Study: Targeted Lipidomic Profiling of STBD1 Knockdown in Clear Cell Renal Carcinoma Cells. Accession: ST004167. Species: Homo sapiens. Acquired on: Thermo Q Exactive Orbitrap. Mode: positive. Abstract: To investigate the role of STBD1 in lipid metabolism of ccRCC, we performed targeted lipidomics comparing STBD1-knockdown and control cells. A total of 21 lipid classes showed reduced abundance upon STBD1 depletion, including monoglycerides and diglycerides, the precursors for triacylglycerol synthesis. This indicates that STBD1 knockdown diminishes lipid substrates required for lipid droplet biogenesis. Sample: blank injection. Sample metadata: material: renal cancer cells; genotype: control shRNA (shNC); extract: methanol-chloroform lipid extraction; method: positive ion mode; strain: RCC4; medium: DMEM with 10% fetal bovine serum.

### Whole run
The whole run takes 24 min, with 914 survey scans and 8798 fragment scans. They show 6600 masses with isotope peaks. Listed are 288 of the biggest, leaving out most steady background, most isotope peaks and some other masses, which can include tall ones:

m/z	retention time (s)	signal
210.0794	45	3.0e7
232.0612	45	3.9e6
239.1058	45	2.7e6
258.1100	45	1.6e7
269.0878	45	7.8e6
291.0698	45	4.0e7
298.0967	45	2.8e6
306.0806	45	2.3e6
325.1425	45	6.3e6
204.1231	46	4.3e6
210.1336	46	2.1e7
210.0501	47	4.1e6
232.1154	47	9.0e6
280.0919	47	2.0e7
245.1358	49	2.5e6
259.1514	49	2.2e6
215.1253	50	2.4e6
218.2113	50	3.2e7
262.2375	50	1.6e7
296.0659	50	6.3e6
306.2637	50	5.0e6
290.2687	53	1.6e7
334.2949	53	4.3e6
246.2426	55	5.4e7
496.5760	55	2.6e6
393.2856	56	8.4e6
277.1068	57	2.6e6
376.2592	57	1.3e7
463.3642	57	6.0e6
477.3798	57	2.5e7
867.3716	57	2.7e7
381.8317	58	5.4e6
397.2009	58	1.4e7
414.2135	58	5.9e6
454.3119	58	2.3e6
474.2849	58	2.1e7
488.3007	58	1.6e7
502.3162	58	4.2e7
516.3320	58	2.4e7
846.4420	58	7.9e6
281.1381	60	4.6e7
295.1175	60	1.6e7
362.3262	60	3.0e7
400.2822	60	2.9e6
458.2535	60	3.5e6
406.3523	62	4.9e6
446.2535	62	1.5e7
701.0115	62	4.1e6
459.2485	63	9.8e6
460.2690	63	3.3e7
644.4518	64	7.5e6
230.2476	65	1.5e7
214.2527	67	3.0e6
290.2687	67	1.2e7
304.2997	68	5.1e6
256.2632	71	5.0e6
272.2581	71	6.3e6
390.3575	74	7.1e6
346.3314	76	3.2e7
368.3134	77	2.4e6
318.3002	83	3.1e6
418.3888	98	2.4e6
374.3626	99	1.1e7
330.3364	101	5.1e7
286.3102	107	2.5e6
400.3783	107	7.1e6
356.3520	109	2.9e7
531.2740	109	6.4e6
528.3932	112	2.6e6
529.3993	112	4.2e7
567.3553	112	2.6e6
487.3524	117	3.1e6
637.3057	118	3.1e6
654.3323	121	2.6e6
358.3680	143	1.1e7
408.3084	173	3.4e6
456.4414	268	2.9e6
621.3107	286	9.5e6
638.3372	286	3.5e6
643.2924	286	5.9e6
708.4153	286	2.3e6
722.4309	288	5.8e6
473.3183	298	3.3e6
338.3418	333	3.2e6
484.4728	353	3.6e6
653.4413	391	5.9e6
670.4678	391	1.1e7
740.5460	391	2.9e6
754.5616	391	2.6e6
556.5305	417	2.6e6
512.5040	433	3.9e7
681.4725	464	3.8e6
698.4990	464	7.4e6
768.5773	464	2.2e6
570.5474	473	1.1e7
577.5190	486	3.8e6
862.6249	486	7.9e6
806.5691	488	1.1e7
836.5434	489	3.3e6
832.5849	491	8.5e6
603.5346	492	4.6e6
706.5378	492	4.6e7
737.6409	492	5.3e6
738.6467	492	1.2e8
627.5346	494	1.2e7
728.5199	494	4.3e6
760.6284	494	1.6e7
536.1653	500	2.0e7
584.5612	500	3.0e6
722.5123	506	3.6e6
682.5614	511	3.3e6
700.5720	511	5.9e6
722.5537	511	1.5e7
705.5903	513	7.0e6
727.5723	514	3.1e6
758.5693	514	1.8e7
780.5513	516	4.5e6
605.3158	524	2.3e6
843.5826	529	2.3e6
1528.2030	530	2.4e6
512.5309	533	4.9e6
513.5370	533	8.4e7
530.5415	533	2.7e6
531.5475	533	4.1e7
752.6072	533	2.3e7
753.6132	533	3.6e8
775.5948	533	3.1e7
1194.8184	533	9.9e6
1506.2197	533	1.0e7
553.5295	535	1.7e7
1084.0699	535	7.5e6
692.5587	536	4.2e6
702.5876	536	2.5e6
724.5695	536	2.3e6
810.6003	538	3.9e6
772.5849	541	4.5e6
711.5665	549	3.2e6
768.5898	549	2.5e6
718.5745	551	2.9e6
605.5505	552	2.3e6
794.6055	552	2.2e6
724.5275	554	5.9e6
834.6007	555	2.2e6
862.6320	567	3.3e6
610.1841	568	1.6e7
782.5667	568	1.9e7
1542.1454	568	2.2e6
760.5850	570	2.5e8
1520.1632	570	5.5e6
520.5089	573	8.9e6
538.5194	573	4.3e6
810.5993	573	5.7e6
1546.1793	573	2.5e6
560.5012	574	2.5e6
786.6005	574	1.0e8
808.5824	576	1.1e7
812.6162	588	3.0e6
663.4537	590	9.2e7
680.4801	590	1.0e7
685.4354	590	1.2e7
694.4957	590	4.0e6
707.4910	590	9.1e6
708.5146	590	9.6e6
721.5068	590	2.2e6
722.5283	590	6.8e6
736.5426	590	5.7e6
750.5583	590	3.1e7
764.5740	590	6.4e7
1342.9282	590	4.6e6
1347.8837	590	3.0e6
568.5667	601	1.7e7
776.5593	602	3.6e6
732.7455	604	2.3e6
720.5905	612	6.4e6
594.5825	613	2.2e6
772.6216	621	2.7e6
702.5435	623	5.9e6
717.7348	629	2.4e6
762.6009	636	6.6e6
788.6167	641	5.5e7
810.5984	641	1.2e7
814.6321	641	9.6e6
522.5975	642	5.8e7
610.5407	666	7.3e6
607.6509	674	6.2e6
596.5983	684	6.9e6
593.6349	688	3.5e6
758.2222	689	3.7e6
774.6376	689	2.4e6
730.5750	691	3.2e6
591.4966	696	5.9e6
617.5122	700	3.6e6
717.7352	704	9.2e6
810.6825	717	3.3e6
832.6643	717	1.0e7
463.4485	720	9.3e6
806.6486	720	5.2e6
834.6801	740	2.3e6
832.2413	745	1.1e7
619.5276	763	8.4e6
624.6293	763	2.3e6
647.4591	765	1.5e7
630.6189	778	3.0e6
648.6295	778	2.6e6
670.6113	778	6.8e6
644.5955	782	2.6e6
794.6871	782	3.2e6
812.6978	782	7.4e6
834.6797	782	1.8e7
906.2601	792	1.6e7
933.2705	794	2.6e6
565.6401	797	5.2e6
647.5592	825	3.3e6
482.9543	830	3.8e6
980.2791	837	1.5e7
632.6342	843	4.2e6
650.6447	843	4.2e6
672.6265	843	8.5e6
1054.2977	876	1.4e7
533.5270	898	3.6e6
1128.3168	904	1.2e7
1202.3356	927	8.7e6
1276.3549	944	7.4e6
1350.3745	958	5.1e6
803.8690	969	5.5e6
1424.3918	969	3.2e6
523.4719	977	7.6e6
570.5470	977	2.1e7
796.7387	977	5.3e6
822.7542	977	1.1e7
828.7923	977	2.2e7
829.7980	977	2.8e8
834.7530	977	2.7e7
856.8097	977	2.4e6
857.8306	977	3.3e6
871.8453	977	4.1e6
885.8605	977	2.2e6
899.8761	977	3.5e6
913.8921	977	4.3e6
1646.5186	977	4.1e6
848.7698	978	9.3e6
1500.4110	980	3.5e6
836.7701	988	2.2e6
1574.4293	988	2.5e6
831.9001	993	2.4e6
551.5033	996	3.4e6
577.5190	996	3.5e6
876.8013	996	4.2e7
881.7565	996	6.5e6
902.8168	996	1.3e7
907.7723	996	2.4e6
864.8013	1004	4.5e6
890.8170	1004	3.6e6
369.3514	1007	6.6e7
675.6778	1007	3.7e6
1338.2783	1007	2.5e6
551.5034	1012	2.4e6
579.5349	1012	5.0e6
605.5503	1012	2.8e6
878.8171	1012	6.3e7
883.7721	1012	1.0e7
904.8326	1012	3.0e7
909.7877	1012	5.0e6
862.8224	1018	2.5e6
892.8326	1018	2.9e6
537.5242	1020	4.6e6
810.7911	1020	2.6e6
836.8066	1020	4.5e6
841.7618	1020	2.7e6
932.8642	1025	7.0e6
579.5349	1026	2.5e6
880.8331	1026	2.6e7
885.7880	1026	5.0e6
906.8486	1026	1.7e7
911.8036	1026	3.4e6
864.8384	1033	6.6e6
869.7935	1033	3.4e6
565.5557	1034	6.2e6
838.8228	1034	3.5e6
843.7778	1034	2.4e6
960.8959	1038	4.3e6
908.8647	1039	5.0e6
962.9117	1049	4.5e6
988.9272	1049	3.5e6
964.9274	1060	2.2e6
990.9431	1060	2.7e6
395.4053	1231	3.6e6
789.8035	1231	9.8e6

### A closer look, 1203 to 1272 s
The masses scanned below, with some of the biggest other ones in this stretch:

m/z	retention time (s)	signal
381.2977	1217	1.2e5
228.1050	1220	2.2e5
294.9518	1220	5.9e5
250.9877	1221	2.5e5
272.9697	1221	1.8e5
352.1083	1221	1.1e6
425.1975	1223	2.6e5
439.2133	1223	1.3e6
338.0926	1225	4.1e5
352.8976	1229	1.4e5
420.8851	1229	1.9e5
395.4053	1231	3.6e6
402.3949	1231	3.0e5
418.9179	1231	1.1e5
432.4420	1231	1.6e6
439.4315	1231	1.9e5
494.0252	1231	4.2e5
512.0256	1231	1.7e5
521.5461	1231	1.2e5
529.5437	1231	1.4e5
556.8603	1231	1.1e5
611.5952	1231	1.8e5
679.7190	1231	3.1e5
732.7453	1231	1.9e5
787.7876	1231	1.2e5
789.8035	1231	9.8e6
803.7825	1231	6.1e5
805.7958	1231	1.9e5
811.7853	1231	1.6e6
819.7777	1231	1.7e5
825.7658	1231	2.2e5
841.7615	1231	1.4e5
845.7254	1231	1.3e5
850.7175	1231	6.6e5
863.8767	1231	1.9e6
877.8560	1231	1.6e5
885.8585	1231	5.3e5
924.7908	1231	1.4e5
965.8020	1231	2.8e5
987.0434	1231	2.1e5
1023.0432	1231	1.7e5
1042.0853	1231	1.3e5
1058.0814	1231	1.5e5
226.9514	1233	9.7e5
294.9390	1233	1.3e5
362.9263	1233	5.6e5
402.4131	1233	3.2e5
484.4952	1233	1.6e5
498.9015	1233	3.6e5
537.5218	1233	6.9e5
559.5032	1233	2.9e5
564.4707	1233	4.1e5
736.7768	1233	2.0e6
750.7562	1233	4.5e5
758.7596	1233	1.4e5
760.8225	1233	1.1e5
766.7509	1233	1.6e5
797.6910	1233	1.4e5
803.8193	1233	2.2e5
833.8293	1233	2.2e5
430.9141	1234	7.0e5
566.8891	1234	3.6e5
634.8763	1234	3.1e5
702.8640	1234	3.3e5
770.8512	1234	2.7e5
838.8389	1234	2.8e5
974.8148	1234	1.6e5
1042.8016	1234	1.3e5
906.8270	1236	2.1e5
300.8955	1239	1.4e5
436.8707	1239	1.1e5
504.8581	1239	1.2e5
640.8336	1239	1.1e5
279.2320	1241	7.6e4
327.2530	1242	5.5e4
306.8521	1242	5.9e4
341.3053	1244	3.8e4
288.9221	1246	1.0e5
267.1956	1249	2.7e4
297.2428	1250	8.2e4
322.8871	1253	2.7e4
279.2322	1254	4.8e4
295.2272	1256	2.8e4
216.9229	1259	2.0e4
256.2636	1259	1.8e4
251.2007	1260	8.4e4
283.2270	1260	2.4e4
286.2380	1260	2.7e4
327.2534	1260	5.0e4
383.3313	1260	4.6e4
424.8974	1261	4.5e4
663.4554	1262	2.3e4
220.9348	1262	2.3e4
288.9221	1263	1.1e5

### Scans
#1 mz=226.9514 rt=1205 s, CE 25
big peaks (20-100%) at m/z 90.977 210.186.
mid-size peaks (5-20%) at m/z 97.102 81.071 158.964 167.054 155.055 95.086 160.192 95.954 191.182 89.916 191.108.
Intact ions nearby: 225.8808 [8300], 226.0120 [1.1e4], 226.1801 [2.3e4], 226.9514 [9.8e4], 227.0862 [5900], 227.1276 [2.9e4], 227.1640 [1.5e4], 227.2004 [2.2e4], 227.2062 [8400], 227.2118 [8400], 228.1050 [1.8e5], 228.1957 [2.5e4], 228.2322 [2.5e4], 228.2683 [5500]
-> Reads as salt cluster ion. The spectrum may be mixed.

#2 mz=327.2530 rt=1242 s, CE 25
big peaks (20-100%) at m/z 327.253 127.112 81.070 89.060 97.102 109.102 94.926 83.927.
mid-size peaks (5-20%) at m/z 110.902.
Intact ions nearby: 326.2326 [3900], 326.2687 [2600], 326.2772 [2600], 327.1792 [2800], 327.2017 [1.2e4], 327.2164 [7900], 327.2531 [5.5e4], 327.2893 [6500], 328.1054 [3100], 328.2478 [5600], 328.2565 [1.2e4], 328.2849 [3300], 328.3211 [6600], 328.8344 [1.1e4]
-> Composition C19H35O4+; not identified further.
Peaks: 327.253 C19H35O4+ (precursor) | 127.112 C8H15O+ | 109.102 C8H13+ | 97.102 C7H13+ | 81.070 C6H9+

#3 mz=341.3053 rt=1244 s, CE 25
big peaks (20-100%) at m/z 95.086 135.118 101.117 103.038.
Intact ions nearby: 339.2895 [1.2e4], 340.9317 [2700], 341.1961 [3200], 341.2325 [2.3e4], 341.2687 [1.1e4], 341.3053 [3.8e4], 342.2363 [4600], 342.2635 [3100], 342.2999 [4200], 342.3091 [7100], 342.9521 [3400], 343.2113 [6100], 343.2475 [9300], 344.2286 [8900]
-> Composition C21H41O3+; not identified further.
Peaks: 135.118 C10H15+ | 95.086 C7H11+
Candidates for C21H40O3 [M+H]+, with the chance of each: Glycidyl stearate, CCCCCCCCCCCCCCCCCC(=O)OCC1CO1: 12% | other: 88%

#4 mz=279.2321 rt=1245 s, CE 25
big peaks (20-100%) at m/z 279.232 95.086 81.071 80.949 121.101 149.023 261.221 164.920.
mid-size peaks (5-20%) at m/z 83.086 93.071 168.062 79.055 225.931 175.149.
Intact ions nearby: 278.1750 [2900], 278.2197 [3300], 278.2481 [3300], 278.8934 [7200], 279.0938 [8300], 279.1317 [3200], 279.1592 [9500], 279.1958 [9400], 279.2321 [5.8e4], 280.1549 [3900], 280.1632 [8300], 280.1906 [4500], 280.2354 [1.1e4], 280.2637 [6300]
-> Composition C18H31O2+; not identified further.
Peaks: 279.232 C18H31O2+ (precursor) | 175.149 C13H19+ (loss of C5H12O2) | 121.101 C9H13+ (loss of C9H18O2) | 95.086 C7H11+ (loss of C11H20O2) | 93.071 C7H9+ (loss of C11H22O2) | 83.086 C6H11+ (loss of C12H20O2) | 81.071 C6H9+ (loss of C12H22O2) | 79.055 C6H7+

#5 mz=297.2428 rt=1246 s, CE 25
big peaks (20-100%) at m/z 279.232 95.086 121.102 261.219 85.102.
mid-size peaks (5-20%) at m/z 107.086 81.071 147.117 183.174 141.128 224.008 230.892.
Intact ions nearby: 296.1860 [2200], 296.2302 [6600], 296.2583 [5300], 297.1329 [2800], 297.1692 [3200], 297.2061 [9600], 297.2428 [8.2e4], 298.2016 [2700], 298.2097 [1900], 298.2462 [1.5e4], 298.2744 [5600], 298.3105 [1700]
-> Composition C18H33O3+; not identified further.
Peaks: 279.232 C18H31O2+ (loss of H2O) | 183.174 C12H23O+ (loss of C6H10O2) | 147.117 C11H15+ | 141.128 C9H17O+ (loss of C9H16O2) | 121.102 C9H13+ (loss of C9H20O3) | 107.086 C8H11+ (loss of C10H22O3) | 95.086 C7H11+ | 85.102 C6H13+ | 81.071 C6H9+

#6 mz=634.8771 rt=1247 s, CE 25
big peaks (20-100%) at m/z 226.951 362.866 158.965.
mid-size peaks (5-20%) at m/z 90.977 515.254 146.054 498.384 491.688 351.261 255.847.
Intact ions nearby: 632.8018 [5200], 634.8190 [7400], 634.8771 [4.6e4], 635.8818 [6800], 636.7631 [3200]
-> Reads as salt cluster ion.

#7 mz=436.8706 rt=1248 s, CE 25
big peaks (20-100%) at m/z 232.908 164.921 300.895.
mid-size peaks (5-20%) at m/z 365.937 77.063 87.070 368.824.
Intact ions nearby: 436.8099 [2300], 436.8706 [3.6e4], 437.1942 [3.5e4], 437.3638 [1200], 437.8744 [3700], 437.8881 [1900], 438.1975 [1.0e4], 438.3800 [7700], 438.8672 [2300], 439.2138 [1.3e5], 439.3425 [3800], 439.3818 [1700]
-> Reads as inorganic or metal-containing ion. The spectrum may be mixed.

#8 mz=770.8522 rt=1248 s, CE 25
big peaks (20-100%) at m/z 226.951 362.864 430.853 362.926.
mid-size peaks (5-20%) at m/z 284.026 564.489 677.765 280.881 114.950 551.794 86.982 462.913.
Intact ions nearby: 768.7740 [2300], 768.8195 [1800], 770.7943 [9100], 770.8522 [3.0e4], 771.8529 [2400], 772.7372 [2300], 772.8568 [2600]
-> Reads as salt cluster ion. A better scan would help confirm this.

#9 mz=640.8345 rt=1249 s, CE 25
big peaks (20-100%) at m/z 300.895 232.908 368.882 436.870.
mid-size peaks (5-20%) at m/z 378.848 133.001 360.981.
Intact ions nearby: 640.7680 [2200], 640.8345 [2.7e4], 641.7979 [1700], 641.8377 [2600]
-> Reads as inorganic or metal-containing ion.

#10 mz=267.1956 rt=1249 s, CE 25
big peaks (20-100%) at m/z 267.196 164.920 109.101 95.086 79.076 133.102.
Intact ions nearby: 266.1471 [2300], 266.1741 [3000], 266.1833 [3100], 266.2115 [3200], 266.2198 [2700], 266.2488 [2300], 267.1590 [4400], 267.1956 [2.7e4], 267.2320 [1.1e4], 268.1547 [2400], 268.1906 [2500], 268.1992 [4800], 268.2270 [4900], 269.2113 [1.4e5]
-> Best ion formula, uncertain: C16H27O3+.
Peaks: 267.196 C16H27O3+ (precursor) | 133.102 C10H13+ (loss of C6H14O3) | 109.101 C8H13+ (loss of C8H14O3) | 95.086 C7H11+ (loss of C9H16O3)
Candidates for C16H26O3 [M+H]+, with the chance of each: CCC1=CC(CC)(CC(CC)C2OC2CC)OC1=O: 13% | CC12CC3CCC4(OCCO4)C3C1C(C)(C)C(O)C2: 4% | CCC=CCC(C)C(OC(C)=O)C1C(=O)CCC1C: 4% | other: 79%

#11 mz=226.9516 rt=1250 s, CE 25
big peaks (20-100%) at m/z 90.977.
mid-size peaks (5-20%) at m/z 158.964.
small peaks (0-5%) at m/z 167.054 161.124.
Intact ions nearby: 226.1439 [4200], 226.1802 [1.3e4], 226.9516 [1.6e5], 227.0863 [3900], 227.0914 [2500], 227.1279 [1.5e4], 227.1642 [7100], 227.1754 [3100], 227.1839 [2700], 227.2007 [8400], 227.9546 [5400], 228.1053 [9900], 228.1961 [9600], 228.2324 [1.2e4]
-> Reads as salt cluster ion.

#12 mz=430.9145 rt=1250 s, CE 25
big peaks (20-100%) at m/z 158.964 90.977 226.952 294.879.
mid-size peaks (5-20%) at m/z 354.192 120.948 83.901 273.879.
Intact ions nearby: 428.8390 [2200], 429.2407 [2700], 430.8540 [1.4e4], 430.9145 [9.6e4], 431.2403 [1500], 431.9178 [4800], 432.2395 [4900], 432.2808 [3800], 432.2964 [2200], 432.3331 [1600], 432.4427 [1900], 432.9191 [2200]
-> Reads as salt cluster ion.

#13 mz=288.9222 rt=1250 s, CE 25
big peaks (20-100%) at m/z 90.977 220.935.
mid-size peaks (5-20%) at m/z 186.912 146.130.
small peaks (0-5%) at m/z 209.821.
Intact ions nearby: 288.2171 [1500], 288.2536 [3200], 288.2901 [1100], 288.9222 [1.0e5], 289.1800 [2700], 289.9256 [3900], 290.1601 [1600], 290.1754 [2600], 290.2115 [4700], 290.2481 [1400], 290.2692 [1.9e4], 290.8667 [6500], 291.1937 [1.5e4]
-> Reads as inorganic or metal-containing ion.

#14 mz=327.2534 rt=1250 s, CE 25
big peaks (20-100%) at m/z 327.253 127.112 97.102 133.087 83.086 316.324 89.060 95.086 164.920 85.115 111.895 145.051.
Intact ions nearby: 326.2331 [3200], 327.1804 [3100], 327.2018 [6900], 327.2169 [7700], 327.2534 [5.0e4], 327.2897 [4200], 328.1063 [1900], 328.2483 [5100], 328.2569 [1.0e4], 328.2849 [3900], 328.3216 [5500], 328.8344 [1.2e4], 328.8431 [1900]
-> Best ion formula, uncertain: C19H35O4+.
Peaks: 327.253 C19H35O4+ (precursor) | 145.051 C6H9O4+ (loss of C13H26) | 127.112 C8H15O+ | 97.102 C7H13+ | 95.086 C7H11+ | 83.086 C6H11+

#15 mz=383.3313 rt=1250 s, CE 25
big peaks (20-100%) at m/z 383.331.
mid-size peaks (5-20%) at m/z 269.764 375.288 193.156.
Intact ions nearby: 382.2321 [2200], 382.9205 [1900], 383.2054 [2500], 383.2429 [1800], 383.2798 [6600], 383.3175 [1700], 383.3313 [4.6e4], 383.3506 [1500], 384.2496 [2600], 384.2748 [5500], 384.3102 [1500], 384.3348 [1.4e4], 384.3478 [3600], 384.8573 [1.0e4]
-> Best ion formula, uncertain: C27H43O+. A better scan would help confirm this.

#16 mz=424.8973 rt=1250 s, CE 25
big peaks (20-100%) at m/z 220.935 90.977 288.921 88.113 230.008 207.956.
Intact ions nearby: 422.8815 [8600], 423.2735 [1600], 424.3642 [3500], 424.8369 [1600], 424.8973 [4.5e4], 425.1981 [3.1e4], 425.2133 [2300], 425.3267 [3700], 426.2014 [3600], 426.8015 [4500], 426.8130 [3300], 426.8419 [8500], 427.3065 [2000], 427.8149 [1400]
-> Reads as inorganic or metal-containing ion. A better scan would help confirm this.

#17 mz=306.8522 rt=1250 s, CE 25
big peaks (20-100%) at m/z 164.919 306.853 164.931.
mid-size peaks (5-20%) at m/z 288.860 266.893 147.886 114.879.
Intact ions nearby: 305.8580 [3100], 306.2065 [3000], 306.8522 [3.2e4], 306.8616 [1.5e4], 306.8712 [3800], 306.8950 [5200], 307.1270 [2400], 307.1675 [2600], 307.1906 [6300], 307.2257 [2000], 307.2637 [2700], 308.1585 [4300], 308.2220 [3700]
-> Reads as inorganic or metal-containing ion. The spectrum may be mixed.

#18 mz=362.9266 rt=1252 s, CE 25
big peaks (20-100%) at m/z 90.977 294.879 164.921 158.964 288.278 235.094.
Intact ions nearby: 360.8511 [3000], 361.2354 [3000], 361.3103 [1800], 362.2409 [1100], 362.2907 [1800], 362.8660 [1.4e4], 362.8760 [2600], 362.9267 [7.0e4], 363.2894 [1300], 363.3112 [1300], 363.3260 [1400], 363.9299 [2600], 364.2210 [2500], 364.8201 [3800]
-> Reads as salt cluster ion.

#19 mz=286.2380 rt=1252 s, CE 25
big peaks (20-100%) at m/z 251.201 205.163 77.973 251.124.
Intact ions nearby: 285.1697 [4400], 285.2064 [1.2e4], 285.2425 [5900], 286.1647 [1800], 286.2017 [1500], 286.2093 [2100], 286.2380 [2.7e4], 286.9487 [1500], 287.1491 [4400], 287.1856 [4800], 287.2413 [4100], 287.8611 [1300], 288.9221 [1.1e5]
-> Best ion formula, uncertain: C16H32NO3+. Much of the strong signal is not assigned to this ion.

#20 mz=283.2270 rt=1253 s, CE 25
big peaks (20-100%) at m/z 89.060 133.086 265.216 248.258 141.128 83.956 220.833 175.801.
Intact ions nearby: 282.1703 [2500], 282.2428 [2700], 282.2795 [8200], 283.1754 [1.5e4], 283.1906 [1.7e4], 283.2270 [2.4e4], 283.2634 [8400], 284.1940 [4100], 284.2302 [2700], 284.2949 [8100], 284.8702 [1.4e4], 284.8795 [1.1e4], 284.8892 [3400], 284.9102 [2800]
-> Best ion formula, uncertain: C17H31O3+. The spectrum may be mixed.
Peaks: 141.128 C9H17O+ (loss of C8H14O2)

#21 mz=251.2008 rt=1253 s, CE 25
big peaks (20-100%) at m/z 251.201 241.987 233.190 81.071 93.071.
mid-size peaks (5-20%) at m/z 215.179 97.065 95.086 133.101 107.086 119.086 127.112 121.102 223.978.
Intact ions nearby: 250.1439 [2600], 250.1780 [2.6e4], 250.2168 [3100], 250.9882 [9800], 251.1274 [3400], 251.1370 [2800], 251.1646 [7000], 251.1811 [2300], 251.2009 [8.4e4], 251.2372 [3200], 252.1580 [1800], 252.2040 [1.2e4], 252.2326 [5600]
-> Composition C16H27O2+; not identified further.
Peaks: 251.201 C16H27O2+ (precursor) | 233.190 C16H25O+ (loss of H2O) | 133.101 C10H13+ (loss of C6H14O2) | 127.112 C8H15O+ (loss of C8H12O) | 121.102 C9H13+ (loss of C7H14O2) | 119.086 C9H11+ (loss of C7H16O2) | 107.086 C8H11+ (loss of C8H16O2) | 97.065 C6H9O+ (loss of C10H18O) | 95.086 C7H11+ (loss of C9H16O2) | 93.071 C7H9+ (loss of C9H18O2) | 81.071 C6H9+ (loss of C10H18O2)

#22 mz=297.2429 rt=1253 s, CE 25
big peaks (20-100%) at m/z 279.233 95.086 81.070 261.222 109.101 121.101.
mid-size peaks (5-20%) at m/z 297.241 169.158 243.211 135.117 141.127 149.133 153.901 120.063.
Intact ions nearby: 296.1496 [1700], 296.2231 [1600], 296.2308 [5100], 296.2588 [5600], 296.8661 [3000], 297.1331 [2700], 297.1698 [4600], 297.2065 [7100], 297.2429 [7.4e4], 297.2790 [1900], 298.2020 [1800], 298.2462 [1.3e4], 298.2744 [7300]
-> Composition C18H33O3+; not identified further.
Peaks: 297.241 C18H33O3+ (precursor) | 279.233 C18H31O2+ (loss of H2O) | 261.222 C18H29O+ (loss of 2 H2O) | 149.133 C11H17+ (loss of C7H16O3) | 141.127 C9H17O+ (loss of C9H16O2) | 135.117 C10H15+ (loss of C8H18O3) | 121.101 C9H13+ (loss of C9H20O3) | 109.101 C8H13+ (loss of C10H20O3) | 95.086 C7H11+ | 81.070 C6H9+

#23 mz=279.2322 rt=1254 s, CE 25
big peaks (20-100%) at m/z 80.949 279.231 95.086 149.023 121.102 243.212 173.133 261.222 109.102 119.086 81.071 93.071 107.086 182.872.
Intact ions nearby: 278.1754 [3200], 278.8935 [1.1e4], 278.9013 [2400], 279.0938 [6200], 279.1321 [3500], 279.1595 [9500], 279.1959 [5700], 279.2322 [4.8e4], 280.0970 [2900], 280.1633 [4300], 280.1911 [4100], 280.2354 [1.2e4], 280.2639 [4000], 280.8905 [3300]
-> Neutral losses: H2O to 261.222, 2 H2O to 243.212. Fragments with one fitting formula: 121.102 C9H13+, 119.086 C9H11+, 109.102 C8H13+, 107.086 C8H11+, 95.086 C7H11+, 93.071 C7H9+.

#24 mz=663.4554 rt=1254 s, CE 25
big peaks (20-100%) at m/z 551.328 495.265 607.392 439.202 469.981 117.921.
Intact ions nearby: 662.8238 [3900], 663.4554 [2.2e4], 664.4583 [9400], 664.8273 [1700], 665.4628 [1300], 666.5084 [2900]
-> Best ion formula, uncertain: C42H64O4P+. A better scan would help confirm this.

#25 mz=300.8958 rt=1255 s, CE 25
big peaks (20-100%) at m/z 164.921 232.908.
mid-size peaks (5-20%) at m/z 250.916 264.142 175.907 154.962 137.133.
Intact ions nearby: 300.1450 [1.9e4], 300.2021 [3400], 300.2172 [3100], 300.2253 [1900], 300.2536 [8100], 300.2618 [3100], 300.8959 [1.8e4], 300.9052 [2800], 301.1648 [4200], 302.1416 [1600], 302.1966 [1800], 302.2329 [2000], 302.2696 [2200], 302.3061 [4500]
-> Reads as inorganic or metal-containing ion.

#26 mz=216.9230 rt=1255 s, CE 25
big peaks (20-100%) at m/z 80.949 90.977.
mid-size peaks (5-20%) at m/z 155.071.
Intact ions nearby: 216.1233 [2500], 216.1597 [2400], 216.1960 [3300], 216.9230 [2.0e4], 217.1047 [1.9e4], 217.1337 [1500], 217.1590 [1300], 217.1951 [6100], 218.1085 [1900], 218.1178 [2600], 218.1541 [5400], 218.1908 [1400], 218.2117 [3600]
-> Probably not a sample metabolite as such: salt cluster ion, C2H2O4ClNa4+. A better scan would help confirm this. The spectrum may be mixed.

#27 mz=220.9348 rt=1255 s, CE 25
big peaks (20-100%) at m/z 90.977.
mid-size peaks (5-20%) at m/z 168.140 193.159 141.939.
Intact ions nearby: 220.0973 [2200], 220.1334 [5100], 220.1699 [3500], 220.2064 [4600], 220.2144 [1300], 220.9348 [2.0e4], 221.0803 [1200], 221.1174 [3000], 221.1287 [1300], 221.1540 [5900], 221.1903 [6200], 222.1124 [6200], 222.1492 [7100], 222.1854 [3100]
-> Reads as inorganic or metal-containing ion. The spectrum may be mixed.

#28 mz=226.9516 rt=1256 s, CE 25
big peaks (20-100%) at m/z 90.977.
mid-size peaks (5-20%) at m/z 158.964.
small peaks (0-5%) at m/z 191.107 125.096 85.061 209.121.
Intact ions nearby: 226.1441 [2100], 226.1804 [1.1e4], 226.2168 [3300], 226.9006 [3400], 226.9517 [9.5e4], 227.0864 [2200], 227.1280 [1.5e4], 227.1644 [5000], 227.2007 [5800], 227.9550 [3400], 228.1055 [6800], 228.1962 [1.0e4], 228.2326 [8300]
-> Reads as salt cluster ion.

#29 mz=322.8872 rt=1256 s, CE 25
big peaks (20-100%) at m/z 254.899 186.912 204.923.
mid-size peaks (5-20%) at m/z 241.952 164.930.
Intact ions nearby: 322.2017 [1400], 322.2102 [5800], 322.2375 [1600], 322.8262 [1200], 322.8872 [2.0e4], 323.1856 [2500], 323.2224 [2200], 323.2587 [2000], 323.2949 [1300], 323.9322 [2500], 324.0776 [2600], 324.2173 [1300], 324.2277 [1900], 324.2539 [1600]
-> Reads as inorganic or metal-containing ion.

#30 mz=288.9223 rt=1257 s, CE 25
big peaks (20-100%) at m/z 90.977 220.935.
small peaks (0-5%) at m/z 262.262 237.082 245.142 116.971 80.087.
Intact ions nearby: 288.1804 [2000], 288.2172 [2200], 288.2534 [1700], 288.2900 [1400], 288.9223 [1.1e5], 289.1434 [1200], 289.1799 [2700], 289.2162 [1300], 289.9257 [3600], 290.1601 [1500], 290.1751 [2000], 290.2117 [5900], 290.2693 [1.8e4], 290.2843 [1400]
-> Reads as inorganic or metal-containing ion.

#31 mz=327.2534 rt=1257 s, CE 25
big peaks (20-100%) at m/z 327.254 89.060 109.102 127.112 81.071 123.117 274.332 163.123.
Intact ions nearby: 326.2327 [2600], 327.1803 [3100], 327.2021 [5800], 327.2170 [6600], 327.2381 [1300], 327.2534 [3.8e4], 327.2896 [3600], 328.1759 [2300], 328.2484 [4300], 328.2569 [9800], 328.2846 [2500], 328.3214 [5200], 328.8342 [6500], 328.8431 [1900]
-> Composition C19H35O4+; not identified further.
Peaks: 327.254 C19H35O4+ (precursor) | 127.112 C8H15O+ | 123.117 C9H15+ | 109.102 C8H13+ | 81.071 C6H9+

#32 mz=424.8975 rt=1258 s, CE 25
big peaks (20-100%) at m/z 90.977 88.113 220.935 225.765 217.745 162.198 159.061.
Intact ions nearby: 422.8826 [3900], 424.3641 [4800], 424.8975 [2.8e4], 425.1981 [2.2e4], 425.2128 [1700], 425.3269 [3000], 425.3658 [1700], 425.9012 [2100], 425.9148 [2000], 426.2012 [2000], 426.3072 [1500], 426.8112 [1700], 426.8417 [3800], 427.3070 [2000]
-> Reads as inorganic or metal-containing ion. A better scan would help confirm this.

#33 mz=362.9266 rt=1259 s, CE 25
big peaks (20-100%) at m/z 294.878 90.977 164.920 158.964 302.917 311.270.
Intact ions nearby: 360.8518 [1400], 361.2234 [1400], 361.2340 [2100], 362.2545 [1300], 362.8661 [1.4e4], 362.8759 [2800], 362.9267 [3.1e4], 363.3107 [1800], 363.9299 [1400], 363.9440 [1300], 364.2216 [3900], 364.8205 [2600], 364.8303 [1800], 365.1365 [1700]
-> Reads as salt cluster ion.

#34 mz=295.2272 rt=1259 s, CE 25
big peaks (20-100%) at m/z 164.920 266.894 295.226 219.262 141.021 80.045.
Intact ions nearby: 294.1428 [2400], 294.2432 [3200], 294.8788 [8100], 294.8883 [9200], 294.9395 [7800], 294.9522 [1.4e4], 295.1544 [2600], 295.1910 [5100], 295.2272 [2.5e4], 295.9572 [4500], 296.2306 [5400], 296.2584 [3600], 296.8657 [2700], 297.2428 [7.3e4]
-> Best ion formula, uncertain: C18H31O3+. A better scan would help confirm this. Much of the strong signal is not assigned to this ion. The spectrum may be mixed.

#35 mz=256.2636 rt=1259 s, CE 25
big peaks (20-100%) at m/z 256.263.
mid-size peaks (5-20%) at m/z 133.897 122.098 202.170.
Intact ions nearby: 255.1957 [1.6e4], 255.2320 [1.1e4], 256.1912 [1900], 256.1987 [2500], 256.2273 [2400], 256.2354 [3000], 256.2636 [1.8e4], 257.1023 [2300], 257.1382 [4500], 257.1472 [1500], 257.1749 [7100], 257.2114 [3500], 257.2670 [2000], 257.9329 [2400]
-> Best ion formula, uncertain: C16H34NO+.

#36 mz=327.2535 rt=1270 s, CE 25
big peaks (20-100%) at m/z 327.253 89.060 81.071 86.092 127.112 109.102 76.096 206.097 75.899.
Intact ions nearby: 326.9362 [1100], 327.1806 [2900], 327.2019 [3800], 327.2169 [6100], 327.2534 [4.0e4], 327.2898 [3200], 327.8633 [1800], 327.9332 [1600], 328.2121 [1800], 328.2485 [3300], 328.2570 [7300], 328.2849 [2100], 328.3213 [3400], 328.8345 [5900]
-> Composition C19H35O4+; not identified further.
Peaks: 327.253 C19H35O4+ (precursor) | 127.112 C8H15O+ | 109.102 C8H13+ | 81.071 C6H9+

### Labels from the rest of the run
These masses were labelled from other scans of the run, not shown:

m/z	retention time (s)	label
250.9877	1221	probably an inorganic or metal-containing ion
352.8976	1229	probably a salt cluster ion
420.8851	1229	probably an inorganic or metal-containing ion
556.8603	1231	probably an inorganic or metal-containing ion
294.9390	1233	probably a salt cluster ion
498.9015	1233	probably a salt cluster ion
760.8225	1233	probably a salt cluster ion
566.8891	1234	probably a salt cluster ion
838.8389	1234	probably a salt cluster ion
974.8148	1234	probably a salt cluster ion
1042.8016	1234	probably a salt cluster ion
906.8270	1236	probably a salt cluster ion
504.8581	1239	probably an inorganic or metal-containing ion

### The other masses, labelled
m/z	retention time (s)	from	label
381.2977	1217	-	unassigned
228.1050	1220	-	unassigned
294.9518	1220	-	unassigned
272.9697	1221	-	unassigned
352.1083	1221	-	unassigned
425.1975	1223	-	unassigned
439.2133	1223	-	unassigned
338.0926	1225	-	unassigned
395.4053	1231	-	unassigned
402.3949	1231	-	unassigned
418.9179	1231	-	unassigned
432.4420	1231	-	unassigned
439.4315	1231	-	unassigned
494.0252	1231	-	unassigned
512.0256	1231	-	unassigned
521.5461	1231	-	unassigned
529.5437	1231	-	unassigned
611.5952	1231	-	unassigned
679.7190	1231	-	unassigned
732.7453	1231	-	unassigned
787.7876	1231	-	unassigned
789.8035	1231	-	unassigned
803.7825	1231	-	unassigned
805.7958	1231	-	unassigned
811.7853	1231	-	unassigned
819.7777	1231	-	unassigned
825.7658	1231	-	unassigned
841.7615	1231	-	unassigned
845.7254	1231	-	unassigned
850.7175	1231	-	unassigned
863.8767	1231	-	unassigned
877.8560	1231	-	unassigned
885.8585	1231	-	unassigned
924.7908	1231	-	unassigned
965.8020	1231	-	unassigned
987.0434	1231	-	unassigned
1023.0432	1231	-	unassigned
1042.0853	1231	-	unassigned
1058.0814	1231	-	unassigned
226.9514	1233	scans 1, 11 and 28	probably a salt cluster ion
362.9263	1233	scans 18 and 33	probably a salt cluster ion
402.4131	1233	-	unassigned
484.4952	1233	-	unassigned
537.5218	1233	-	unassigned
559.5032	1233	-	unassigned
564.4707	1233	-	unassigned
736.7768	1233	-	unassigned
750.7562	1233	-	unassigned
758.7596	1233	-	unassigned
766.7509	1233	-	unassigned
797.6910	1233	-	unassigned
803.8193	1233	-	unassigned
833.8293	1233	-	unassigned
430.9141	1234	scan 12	probably a salt cluster ion
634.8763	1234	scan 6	probably a salt cluster ion
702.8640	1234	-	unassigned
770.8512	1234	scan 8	probably a salt cluster ion
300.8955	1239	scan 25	probably an inorganic or metal-containing ion
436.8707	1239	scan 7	probably an inorganic or metal-containing ion
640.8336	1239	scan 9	probably an inorganic or metal-containing ion
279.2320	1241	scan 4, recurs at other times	C18H31O2+ (perhaps background, or a peak's tail)
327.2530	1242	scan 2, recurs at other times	C19H35O4+ (perhaps background, or a peak's tail)
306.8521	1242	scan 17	probably an inorganic or metal-containing ion
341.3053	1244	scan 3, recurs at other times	C21H41O3+ (perhaps background, or a peak's tail)
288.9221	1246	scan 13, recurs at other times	probably an inorganic or metal-containing ion (perhaps background, or a peak's tail)
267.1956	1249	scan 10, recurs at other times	tentatively C16H27O3+ (perhaps background, or a peak's tail)
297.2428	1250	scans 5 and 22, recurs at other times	C18H33O3+ (perhaps background, or a peak's tail)
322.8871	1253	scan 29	probably an inorganic or metal-containing ion
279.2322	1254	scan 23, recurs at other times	unassigned (perhaps background, or a peak's tail)
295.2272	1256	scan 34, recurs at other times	tentatively C18H31O3+ (the spectrum may be mixed) (perhaps background, or a peak's tail)
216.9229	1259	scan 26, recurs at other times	probably a salt cluster ion (perhaps background, or a peak's tail)
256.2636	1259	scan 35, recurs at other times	tentatively C16H34NO+ (perhaps background, or a peak's tail)
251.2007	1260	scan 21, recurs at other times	C16H27O2+ (perhaps background, or a peak's tail)
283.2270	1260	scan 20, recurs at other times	tentatively C17H31O3+ (the spectrum may be mixed) (perhaps background, or a peak's tail)
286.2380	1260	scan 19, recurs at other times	tentatively C16H32NO3+ (the spectrum may be mixed) (perhaps background, or a peak's tail)
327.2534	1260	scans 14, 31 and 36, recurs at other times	tentatively C19H35O4+ (perhaps background, or a peak's tail)
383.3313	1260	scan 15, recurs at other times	tentatively C27H43O+ (perhaps background, or a peak's tail)
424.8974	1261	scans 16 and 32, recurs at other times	probably an inorganic or metal-containing ion (perhaps background, or a peak's tail)
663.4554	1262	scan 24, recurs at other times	tentatively C42H64O4P+ (perhaps background, or a peak's tail)
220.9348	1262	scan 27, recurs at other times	probably an inorganic or metal-containing ion (perhaps background, or a peak's tail)
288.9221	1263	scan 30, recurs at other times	probably an inorganic or metal-containing ion (perhaps background, or a peak's tail)